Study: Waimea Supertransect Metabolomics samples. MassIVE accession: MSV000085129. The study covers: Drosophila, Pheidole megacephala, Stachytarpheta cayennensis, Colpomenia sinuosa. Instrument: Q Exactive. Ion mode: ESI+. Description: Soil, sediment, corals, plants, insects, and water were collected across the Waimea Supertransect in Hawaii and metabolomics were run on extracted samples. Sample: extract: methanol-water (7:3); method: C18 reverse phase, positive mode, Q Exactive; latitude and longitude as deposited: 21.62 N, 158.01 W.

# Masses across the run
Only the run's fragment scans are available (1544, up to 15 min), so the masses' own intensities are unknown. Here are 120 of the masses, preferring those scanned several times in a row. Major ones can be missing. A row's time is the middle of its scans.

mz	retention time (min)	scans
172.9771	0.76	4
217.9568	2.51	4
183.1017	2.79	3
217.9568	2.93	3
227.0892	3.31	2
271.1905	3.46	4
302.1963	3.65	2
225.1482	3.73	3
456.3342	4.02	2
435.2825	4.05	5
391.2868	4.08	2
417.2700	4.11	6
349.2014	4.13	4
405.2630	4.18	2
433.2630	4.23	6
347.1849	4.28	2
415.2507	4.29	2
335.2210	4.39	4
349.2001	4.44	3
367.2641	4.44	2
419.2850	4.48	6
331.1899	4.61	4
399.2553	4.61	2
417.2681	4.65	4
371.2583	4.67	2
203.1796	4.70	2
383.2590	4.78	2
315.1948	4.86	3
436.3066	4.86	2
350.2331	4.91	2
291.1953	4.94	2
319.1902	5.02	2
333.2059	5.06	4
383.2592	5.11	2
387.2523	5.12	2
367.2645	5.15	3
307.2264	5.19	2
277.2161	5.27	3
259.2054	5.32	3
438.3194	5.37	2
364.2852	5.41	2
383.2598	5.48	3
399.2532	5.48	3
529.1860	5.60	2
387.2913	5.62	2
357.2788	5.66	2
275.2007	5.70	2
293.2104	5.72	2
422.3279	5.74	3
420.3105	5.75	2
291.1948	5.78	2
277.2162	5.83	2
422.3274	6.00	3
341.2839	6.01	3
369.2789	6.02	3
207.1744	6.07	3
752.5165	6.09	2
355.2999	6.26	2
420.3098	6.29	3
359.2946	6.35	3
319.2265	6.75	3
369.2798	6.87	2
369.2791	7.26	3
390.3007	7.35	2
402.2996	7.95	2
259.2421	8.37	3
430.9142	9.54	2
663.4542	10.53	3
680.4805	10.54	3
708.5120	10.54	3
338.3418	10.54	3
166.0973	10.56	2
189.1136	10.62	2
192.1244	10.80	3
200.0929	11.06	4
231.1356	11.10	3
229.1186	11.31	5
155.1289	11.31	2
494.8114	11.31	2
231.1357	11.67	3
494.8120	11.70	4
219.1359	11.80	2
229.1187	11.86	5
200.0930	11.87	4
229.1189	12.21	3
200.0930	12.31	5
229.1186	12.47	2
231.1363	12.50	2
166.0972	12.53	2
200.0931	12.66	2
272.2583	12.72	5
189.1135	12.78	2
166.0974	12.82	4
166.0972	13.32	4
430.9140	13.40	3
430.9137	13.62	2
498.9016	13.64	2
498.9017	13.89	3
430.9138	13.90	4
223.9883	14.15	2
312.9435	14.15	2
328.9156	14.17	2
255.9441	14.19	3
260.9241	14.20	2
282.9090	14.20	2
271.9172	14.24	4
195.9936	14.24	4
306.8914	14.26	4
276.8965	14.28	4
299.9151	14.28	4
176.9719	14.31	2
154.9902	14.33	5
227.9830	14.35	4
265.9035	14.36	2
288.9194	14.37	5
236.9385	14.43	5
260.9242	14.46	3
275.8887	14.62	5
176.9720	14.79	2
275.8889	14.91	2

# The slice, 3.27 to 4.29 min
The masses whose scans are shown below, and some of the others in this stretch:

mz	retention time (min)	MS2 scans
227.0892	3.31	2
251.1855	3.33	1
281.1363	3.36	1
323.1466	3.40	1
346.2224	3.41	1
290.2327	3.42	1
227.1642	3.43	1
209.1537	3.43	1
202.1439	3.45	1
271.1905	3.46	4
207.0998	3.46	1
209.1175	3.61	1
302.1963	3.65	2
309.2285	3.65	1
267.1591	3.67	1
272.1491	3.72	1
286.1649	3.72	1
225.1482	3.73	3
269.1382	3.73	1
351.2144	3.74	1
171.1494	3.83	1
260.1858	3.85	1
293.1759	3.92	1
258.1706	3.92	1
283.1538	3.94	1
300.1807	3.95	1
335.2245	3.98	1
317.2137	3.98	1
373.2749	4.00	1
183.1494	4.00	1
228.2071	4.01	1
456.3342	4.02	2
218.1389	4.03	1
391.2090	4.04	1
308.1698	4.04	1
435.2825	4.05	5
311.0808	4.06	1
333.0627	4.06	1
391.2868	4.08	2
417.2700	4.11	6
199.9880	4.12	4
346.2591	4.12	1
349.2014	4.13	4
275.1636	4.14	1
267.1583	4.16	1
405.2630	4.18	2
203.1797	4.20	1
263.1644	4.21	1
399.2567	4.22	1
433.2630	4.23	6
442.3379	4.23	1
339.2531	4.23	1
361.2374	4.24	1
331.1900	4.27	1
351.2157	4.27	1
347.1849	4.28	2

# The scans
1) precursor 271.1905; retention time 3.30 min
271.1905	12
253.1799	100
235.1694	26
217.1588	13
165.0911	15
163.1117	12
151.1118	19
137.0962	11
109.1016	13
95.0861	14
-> C15H27O4+; most likely C15H26O4 as [M+H]+. No structure assigned.
Peak formulas, by exact mass:
  95.0861 = C7H11+
  109.1016 = C8H13+
  137.0962 = C9H13O+
  151.1118 = C10H15O+
  217.1588 = C15H21O+ (3 H2O lost)
  235.1694 = C15H23O2+ (2 H2O lost)
  253.1799 = C15H25O3+ (H2O lost)
  271.1905 = C15H27O4+ (precursor)

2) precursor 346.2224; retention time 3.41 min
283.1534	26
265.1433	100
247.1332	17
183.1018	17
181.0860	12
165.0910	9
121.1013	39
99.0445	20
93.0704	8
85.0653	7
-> C17H32NO6+; most likely C17H28O6 as [M+NH4]+. No structure assigned.
Peak formulas, by exact mass:
  85.0653 = C5H9O+
  93.0704 = C7H9+
  99.0445 = C5H7O2+
  165.0910 = C10H13O2+
  181.0860 = C10H13O3+
  183.1018 = C10H15O3+
  247.1332 = C15H19O3+
  265.1433 = C15H21O4+
  283.1534 = C15H23O5+

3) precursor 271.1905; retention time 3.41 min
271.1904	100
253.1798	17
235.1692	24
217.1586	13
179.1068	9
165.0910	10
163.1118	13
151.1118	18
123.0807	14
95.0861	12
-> C15H27O4+; most likely C15H26O4 as [M+H]+. No structure assigned.
Peak formulas, by exact mass:
  95.0861 = C7H11+
  123.0807 = C8H11O+
  151.1118 = C10H15O+
  217.1586 = C15H21O+ (3 H2O lost)
  235.1692 = C15H23O2+ (2 H2O lost)
  253.1798 = C15H25O3+ (H2O lost)
  271.1904 = C15H27O4+ (precursor)

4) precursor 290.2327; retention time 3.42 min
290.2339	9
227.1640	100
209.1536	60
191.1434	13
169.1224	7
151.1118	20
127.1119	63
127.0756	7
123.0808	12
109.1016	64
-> Ion formula probably C15H32NO4+.
Peak formulas, by exact mass:
  109.1016 = C8H13+
  123.0808 = C8H11O+
  127.0756 = C7H11O2+
  127.1119 = C8H15O+
  151.1118 = C10H15O+
  191.1434 = C13H19O+
  209.1536 = C13H21O2+
  227.1640 = C13H23O3+
  290.2339 = C15H32NO4+ (precursor)

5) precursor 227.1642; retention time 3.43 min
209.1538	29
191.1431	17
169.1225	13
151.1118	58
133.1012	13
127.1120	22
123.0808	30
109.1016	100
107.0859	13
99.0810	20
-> Ion formula C13H23O3+; adduct and structure open.
Peak formulas, by exact mass:
  99.0810 = C6H11O+
  107.0859 = C8H11+
  109.1016 = C8H13+
  123.0808 = C8H11O+
  127.1120 = C8H15O+
  133.1012 = C10H13+
  151.1118 = C10H15O+ (C3H8O2 lost)
  169.1225 = C10H17O2+ (C3H6O lost)
  191.1431 = C13H19O+ (2 H2O lost)
  209.1538 = C13H21O2+ (H2O lost)

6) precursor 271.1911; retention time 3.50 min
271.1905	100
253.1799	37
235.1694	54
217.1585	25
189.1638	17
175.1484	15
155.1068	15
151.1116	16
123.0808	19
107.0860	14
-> Ion formula C15H27O4+; adduct and structure open.
Peak formulas, by exact mass:
  107.0860 = C8H11+
  123.0808 = C8H11O+
  151.1116 = C10H15O+
  155.1068 = C9H15O2+
  175.1484 = C13H19+
  189.1638 = C14H21+
  217.1585 = C15H21O+ (3 H2O lost)
  235.1694 = C15H23O2+ (2 H2O lost)
  253.1799 = C15H25O3+ (H2O lost)
  271.1905 = C15H27O4+ (precursor)

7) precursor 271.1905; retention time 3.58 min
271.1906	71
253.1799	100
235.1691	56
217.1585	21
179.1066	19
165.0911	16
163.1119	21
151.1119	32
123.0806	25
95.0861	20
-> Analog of Walleminone (C=C1CC(O)C(O)C(C)C(=O)CC2C1CC2(C)C); mass difference +18.0106, +H2O. Ion formula C15H27O4+. The scaffold is a hypothesis.
Peak formulas, by exact mass:
  95.0861 = C7H11+
  123.0806 = C8H11O+
  151.1119 = C10H15O+
  217.1585 = C15H21O+ (3 H2O lost)
  235.1691 = C15H23O2+ (2 H2O lost)
  253.1799 = C15H25O3+ (H2O lost)
  271.1906 = C15H27O4+ (precursor)

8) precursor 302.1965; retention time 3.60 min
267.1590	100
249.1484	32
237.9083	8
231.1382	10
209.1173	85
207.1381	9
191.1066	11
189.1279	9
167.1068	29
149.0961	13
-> Ion formula C15H28NO5+; adduct and structure open.
Peak formulas, by exact mass:
  149.0961 = C10H13O+
  167.1068 = C10H15O2+
  189.1279 = C13H17O+
  191.1066 = C12H15O2+
  207.1381 = C13H19O2+
  209.1173 = C12H17O3+
  231.1382 = C15H19O2+
  249.1484 = C15H21O3+ (2 H2O + NH3 lost)
  267.1590 = C15H23O4+ (H2O + NH3 lost)

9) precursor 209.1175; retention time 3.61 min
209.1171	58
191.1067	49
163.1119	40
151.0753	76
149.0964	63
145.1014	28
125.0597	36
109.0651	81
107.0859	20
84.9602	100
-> Ion formula C12H17O3+; adduct and structure open.
Peak formulas, by exact mass:
  107.0859 = C8H11+
  109.0651 = C7H9O+
  125.0597 = C7H9O2+ (C5H8O lost)
  145.1014 = C11H13+ (CH2O2 + H2O lost)
  149.0964 = C10H13O+ (C2H4O2 lost)
  151.0753 = C9H11O2+ (C3H6O lost)
  163.1119 = C11H15O+ (CH2O2 lost)
  191.1067 = C12H15O2+ (H2O lost)
  209.1171 = C12H17O3+ (precursor)

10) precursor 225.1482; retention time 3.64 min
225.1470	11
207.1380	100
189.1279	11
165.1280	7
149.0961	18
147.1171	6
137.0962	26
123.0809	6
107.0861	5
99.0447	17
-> C13H21O3+; most likely C13H20O3 as [M+H]+. No structure assigned.
Peak formulas, by exact mass:
  99.0447 = C5H7O2+
  107.0861 = C8H11+
  123.0809 = C8H11O+
  137.0962 = C9H13O+ (C4H8O2 lost)
  147.1171 = C11H15+ (C2H6O3 lost)
  149.0961 = C10H13O+ (C3H8O2 lost)
  165.1280 = C11H17O+ (C2H4O2 lost)
  189.1279 = C13H17O+ (2 H2O lost)
  207.1380 = C13H19O2+ (H2O lost)
  225.1470 = C13H21O3+ (precursor)

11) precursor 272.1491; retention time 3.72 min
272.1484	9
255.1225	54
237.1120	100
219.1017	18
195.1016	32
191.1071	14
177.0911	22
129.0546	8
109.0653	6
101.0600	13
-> C13H22NO5+; most likely C13H18O5 as [M+NH4]+. No structure assigned.
Peak formulas, by exact mass:
  101.0600 = C5H9O2+
  109.0653 = C7H9O+
  129.0546 = C6H9O3+
  177.0911 = C11H13O2+
  191.1071 = C12H15O2+
  195.1016 = C11H15O3+ (C2H7NO2 lost)
  219.1017 = C13H15O3+ (2 H2O + NH3 lost)
  237.1120 = C13H17O4+ (H2O + NH3 lost)
  255.1225 = C13H19O5+ (NH3 lost)
  272.1484 = C13H22NO5+ (precursor)

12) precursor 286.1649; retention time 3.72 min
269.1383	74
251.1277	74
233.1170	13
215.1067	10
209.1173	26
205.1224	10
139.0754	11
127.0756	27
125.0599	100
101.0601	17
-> C14H24NO5+; most likely C14H20O5 as [M+NH4]+. No structure assigned.
Chance of each structure for C14H20O5 [M+NH4]+:
  CC1(C2CCC(C3(C)CCC(=O)O3)O2)CCC(=O)O1: 47%
  none of these: 53%
Peak formulas, by exact mass:
  101.0601 = C5H9O2+
  125.0599 = C7H9O2+
  127.0756 = C7H11O2+
  139.0754 = C8H11O2+
  205.1224 = C13H17O2+
  209.1173 = C12H17O3+ (C2H7NO2 lost)
  215.1067 = C14H15O2+
  233.1170 = C14H17O3+ (2 H2O + NH3 lost)
  251.1277 = C14H19O4+ (H2O + NH3 lost)
  269.1383 = C14H21O5+ (NH3 lost)

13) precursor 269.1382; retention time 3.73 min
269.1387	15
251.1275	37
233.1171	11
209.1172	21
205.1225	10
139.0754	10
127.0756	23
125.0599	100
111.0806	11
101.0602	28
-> Comes out with scan 12, and together they fit one molecule, C14H20O5, as [M+NH4]+ there and [M+H]+ here. The ion is then C14H21O5+.
Peak formulas, by exact mass:
  101.0602 = C5H9O2+
  111.0806 = C7H11O+
  125.0599 = C7H9O2+
  127.0756 = C7H11O2+
  139.0754 = C8H11O2+
  205.1225 = C13H17O2+ (CH2O2 + H2O lost)
  209.1172 = C12H17O3+ (C2H4O2 lost)
  233.1171 = C14H17O3+ (2 H2O lost)
  251.1275 = C14H19O4+ (H2O lost)
  269.1387 = C14H21O5+ (precursor)

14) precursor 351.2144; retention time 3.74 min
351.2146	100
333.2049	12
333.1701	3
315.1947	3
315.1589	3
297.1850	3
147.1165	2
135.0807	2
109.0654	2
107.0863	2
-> Ion formula probably C18H32NaO5+.
Peak formulas, by exact mass:
  107.0863 = C8H11+
  109.0654 = C7H9O+
  135.0807 = C9H11O+
  147.1165 = C11H15+
  333.2049 = C18H30NaO4+ (H2O lost)
  351.2146 = C18H32NaO5+ (precursor)

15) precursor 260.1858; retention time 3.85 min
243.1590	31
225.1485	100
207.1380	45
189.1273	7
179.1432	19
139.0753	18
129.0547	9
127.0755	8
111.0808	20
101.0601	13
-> Ion formula C13H26NO4+; adduct and structure open.
Peak formulas, by exact mass:
  101.0601 = C5H9O2+
  111.0808 = C7H11O+
  127.0755 = C7H11O2+
  129.0547 = C6H9O3+
  139.0753 = C8H11O2+
  179.1432 = C12H19O+
  189.1273 = C13H17O+
  207.1380 = C13H19O2+ (2 H2O + NH3 lost)
  225.1485 = C13H21O3+ (H2O + NH3 lost)
  243.1590 = C13H23O4+ (NH3 lost)

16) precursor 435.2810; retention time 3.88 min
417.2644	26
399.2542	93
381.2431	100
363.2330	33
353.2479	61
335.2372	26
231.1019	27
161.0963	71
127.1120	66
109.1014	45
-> Small ions: 127.1120 C8H15O+, 109.1014 C8H13+.

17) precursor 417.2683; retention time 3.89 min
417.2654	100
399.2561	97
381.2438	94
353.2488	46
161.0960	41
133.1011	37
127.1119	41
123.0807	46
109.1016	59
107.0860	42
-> Small ions: 133.1011 C10H13+, 123.0807 C8H11O+, 109.1016 C8H13+, 107.0860 C8H11+.

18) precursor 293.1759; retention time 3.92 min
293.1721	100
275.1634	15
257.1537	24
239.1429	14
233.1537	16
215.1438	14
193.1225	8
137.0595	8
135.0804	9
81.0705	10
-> Small ions: 81.0705 C6H9+.

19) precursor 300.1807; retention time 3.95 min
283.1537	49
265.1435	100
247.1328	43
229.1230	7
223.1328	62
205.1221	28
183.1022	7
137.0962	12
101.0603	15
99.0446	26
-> C15H26NO5+; most likely C15H22O5 as [M+NH4]+. No structure assigned.
Chance of each structure for C15H22O5 [M+NH4]+:
  2,5,8,11,14-Pentadecanepentone, CC(=O)CCC(=O)CCC(=O)CCC(=O)CCC(C)=O: 13%
  none of these: 87%
Peak formulas, by exact mass:
  99.0446 = C5H7O2+
  101.0603 = C5H9O2+
  137.0962 = C9H13O+
  183.1022 = C10H15O3+
  205.1221 = C13H17O2+
  223.1328 = C13H19O3+ (C2H7NO2 lost)
  229.1230 = C15H17O2+
  247.1328 = C15H19O3+ (2 H2O + NH3 lost)
  265.1435 = C15H21O4+ (H2O + NH3 lost)
  283.1537 = C15H23O5+ (NH3 lost)

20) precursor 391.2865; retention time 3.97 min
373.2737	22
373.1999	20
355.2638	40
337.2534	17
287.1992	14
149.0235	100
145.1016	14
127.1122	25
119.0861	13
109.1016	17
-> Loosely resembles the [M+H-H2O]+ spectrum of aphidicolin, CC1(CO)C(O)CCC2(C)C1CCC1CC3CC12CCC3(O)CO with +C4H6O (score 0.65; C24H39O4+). Small ions: 145.1016 C11H13+, 127.1122 C8H15O+, 119.0861 C9H11+, 109.1016 C8H13+.

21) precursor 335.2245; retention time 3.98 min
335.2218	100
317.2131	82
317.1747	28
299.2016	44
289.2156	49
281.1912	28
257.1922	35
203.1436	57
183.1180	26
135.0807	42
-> Small ions: 135.0807 C9H11O+.

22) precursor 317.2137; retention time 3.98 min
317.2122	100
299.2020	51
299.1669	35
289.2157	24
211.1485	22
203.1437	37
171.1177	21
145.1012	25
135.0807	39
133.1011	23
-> Small ions: 171.1177 C13H15+.

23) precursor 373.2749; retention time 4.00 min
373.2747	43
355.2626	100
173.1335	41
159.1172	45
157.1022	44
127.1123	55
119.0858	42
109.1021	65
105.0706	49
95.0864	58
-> Ion formula C24H37O3+; adduct and structure open.
Peak formulas, by exact mass:
  95.0864 = C7H11+
  105.0706 = C8H9+
  109.1021 = C8H13+
  119.0858 = C9H11+
  127.1123 = C8H15O+
  157.1022 = C12H13+
  159.1172 = C12H15+
  173.1335 = C13H17+
  355.2626 = C24H35O2+ (H2O lost)
  373.2747 = C24H37O3+ (precursor)

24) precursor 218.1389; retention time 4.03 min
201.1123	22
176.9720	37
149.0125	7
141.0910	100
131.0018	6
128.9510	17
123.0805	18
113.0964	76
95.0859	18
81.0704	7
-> C10H20NO4+; most likely C10H16O4 as [M+NH4]+. No structure assigned.
Peak formulas, by exact mass:
  81.0704 = C6H9+
  95.0859 = C7H11+
  113.0964 = C7H13O+
  123.0805 = C8H11O+
  141.0910 = C8H13O2+ (C2H7NO2 lost)
  201.1123 = C10H17O4+ (NH3 lost)

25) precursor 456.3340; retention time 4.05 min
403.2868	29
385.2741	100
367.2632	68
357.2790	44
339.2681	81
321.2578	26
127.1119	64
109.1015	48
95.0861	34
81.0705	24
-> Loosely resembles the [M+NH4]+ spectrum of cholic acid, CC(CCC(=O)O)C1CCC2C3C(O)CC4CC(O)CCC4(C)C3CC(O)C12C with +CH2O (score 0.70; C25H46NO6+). Tentative formulas, best first: C25H46NO6+, score 0.19. Small ions: 127.1119 C8H15O+, 109.1015 C8H13+, 95.0861 C7H11+, 81.0705 C6H9+.

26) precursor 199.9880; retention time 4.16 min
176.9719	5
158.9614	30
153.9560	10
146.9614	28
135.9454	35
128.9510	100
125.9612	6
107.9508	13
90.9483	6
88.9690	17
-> Likely inorganic or metal-containing ion.

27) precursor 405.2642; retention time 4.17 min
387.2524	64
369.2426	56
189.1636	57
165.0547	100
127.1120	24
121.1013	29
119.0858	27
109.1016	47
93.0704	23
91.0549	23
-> Ion formula C24H37O5+; adduct and structure open.
Peak formulas, by exact mass:
  91.0549 = C7H7+
  93.0704 = C7H9+
  109.1016 = C8H13+
  119.0858 = C9H11+
  127.1120 = C8H15O+
  165.0547 = C9H9O3+
  189.1636 = C14H21+
  369.2426 = C24H33O3+ (2 H2O lost)
  387.2524 = C24H35O4+ (H2O lost)

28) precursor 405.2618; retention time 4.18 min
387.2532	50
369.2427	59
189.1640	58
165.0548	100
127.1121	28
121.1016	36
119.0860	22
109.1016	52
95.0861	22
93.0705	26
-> C24H37O5+; most likely C24H36O5 as [M+H]+. No structure assigned.
Peak formulas, by exact mass:
  93.0705 = C7H9+
  95.0861 = C7H11+
  109.1016 = C8H13+
  119.0860 = C9H11+
  127.1121 = C8H15O+
  165.0548 = C9H9O3+
  189.1640 = C14H21+
  369.2427 = C24H33O3+ (2 H2O lost)
  387.2532 = C24H35O4+ (H2O lost)

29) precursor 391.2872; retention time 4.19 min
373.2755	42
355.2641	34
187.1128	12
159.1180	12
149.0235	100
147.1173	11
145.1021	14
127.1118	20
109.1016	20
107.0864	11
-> Small ions: 159.1180 C12H15+, 147.1173 C11H15+, 145.1021 C11H13+, 109.1016 C8H13+, 107.0864 C8H11+.

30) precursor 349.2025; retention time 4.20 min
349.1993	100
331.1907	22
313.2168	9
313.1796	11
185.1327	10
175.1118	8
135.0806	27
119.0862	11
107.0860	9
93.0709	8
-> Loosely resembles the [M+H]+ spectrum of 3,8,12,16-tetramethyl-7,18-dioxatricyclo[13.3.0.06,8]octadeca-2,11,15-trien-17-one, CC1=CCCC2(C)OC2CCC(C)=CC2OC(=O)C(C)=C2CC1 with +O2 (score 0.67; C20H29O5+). Tentative formulas, best first: C20H29O5+, score 0.70. If C20H29O5+: assigned ions: 331.1907 C20H27O4+, 313.1796 C20H25O3+, 185.1327 C14H17+, 175.1118 C12H15O+, 135.0806 C9H11O+, 119.0862 C9H11+, 107.0860 C8H11+, 93.0709 C7H9+.

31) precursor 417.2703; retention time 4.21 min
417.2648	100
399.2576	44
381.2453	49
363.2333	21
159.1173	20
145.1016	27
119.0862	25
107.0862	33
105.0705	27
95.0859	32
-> Small ions: 159.1173 C12H15+, 145.1016 C11H13+, 119.0862 C9H11+, 107.0862 C8H11+, 105.0705 C8H9+, 95.0859 C7H11+.

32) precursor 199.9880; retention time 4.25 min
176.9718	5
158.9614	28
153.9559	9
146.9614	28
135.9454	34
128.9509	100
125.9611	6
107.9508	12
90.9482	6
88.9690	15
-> Likely inorganic or metal-containing ion.

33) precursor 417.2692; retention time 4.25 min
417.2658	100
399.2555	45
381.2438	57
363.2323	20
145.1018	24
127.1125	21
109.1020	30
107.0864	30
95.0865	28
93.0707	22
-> Small ions: 145.1018 C11H13+, 127.1125 C8H15O+, 109.1020 C8H13+, 107.0864 C8H11+, 95.0865 C7H11+, 93.0707 C7H9+.

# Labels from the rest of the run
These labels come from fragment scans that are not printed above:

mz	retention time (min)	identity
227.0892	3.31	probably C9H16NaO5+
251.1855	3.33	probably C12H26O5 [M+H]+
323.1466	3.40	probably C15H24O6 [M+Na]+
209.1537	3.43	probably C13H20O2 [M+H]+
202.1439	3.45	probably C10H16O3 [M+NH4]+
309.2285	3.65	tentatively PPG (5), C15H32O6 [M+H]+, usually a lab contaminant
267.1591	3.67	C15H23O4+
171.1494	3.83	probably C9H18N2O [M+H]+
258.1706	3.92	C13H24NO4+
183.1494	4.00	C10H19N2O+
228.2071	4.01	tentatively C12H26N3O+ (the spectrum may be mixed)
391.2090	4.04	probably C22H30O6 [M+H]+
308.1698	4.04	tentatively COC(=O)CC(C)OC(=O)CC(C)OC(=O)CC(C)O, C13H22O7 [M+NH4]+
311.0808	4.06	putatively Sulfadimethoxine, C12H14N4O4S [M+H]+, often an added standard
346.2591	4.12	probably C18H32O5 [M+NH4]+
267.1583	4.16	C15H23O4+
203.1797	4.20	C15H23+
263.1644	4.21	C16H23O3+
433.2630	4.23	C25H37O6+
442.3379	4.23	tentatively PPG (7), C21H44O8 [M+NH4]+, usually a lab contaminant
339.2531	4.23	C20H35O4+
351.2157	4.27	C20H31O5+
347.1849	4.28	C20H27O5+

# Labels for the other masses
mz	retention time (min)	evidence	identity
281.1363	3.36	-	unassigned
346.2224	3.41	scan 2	probably C17H28O6 [M+NH4]+
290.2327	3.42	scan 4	tentatively C15H32NO4+
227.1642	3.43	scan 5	C13H23O3+
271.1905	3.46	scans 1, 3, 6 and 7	probably C15H26O4 [M+H]+
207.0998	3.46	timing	probably [M+Na]+ of the molecule that gives 202.1439 (C10H16O3)
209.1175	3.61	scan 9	C12H17O3+
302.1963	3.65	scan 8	C15H28NO5+
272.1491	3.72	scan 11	probably C13H18O5 [M+NH4]+
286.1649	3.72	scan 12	probably C14H20O5 [M+NH4]+
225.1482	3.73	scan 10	probably C13H20O3 [M+H]+
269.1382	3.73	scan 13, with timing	probably [M+H]+ of the molecule that gives 286.1649 (C14H20O5)
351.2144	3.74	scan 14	tentatively C18H32NaO5+
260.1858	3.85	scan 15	C13H26NO4+
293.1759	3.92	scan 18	unassigned
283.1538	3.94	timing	probably [M+H]+ of the molecule that gives 300.1807 (C15H22O5)
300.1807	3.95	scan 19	probably C15H22O5 [M+NH4]+
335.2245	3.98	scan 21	unassigned
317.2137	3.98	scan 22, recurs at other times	unassigned (perhaps background, or a peak's tail)
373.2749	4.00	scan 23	C24H37O3+
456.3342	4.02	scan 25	unassigned
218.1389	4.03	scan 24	probably C10H16O4 [M+NH4]+
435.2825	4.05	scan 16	unassigned
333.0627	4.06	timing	probably [M+Na]+ of the molecule that gives 311.0808 (putatively Sulfadimethoxine), often an added standard
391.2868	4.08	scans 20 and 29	unassigned
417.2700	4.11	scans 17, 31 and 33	unassigned
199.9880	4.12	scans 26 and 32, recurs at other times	probably an inorganic or metal-containing ion (perhaps background, or a peak's tail)
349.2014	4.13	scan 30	unassigned
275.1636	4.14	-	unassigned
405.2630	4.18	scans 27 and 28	probably C24H36O5 [M+H]+
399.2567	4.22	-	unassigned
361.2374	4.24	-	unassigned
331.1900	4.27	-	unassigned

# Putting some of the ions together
- At 3.45 min, 2 masses probably come from one molecule, C10H16O3: 202.1439 [M+NH4]+ and 207.0998 [M+Na]+.
- At 3.72 min, 2 masses probably come from one molecule, C14H20O5: 286.1649 [M+NH4]+ and 269.1382 [M+H]+.
- At 3.95 min, 2 masses probably come from one molecule, C15H22O5: 300.1807 [M+NH4]+ and 283.1538 [M+H]+.
- At 4.06 min, 2 masses probably come from one molecule, putatively Sulfadimethoxine (C12H14N4O4S), often an added standard: 311.0808 [M+H]+ and 333.0627 [M+Na]+.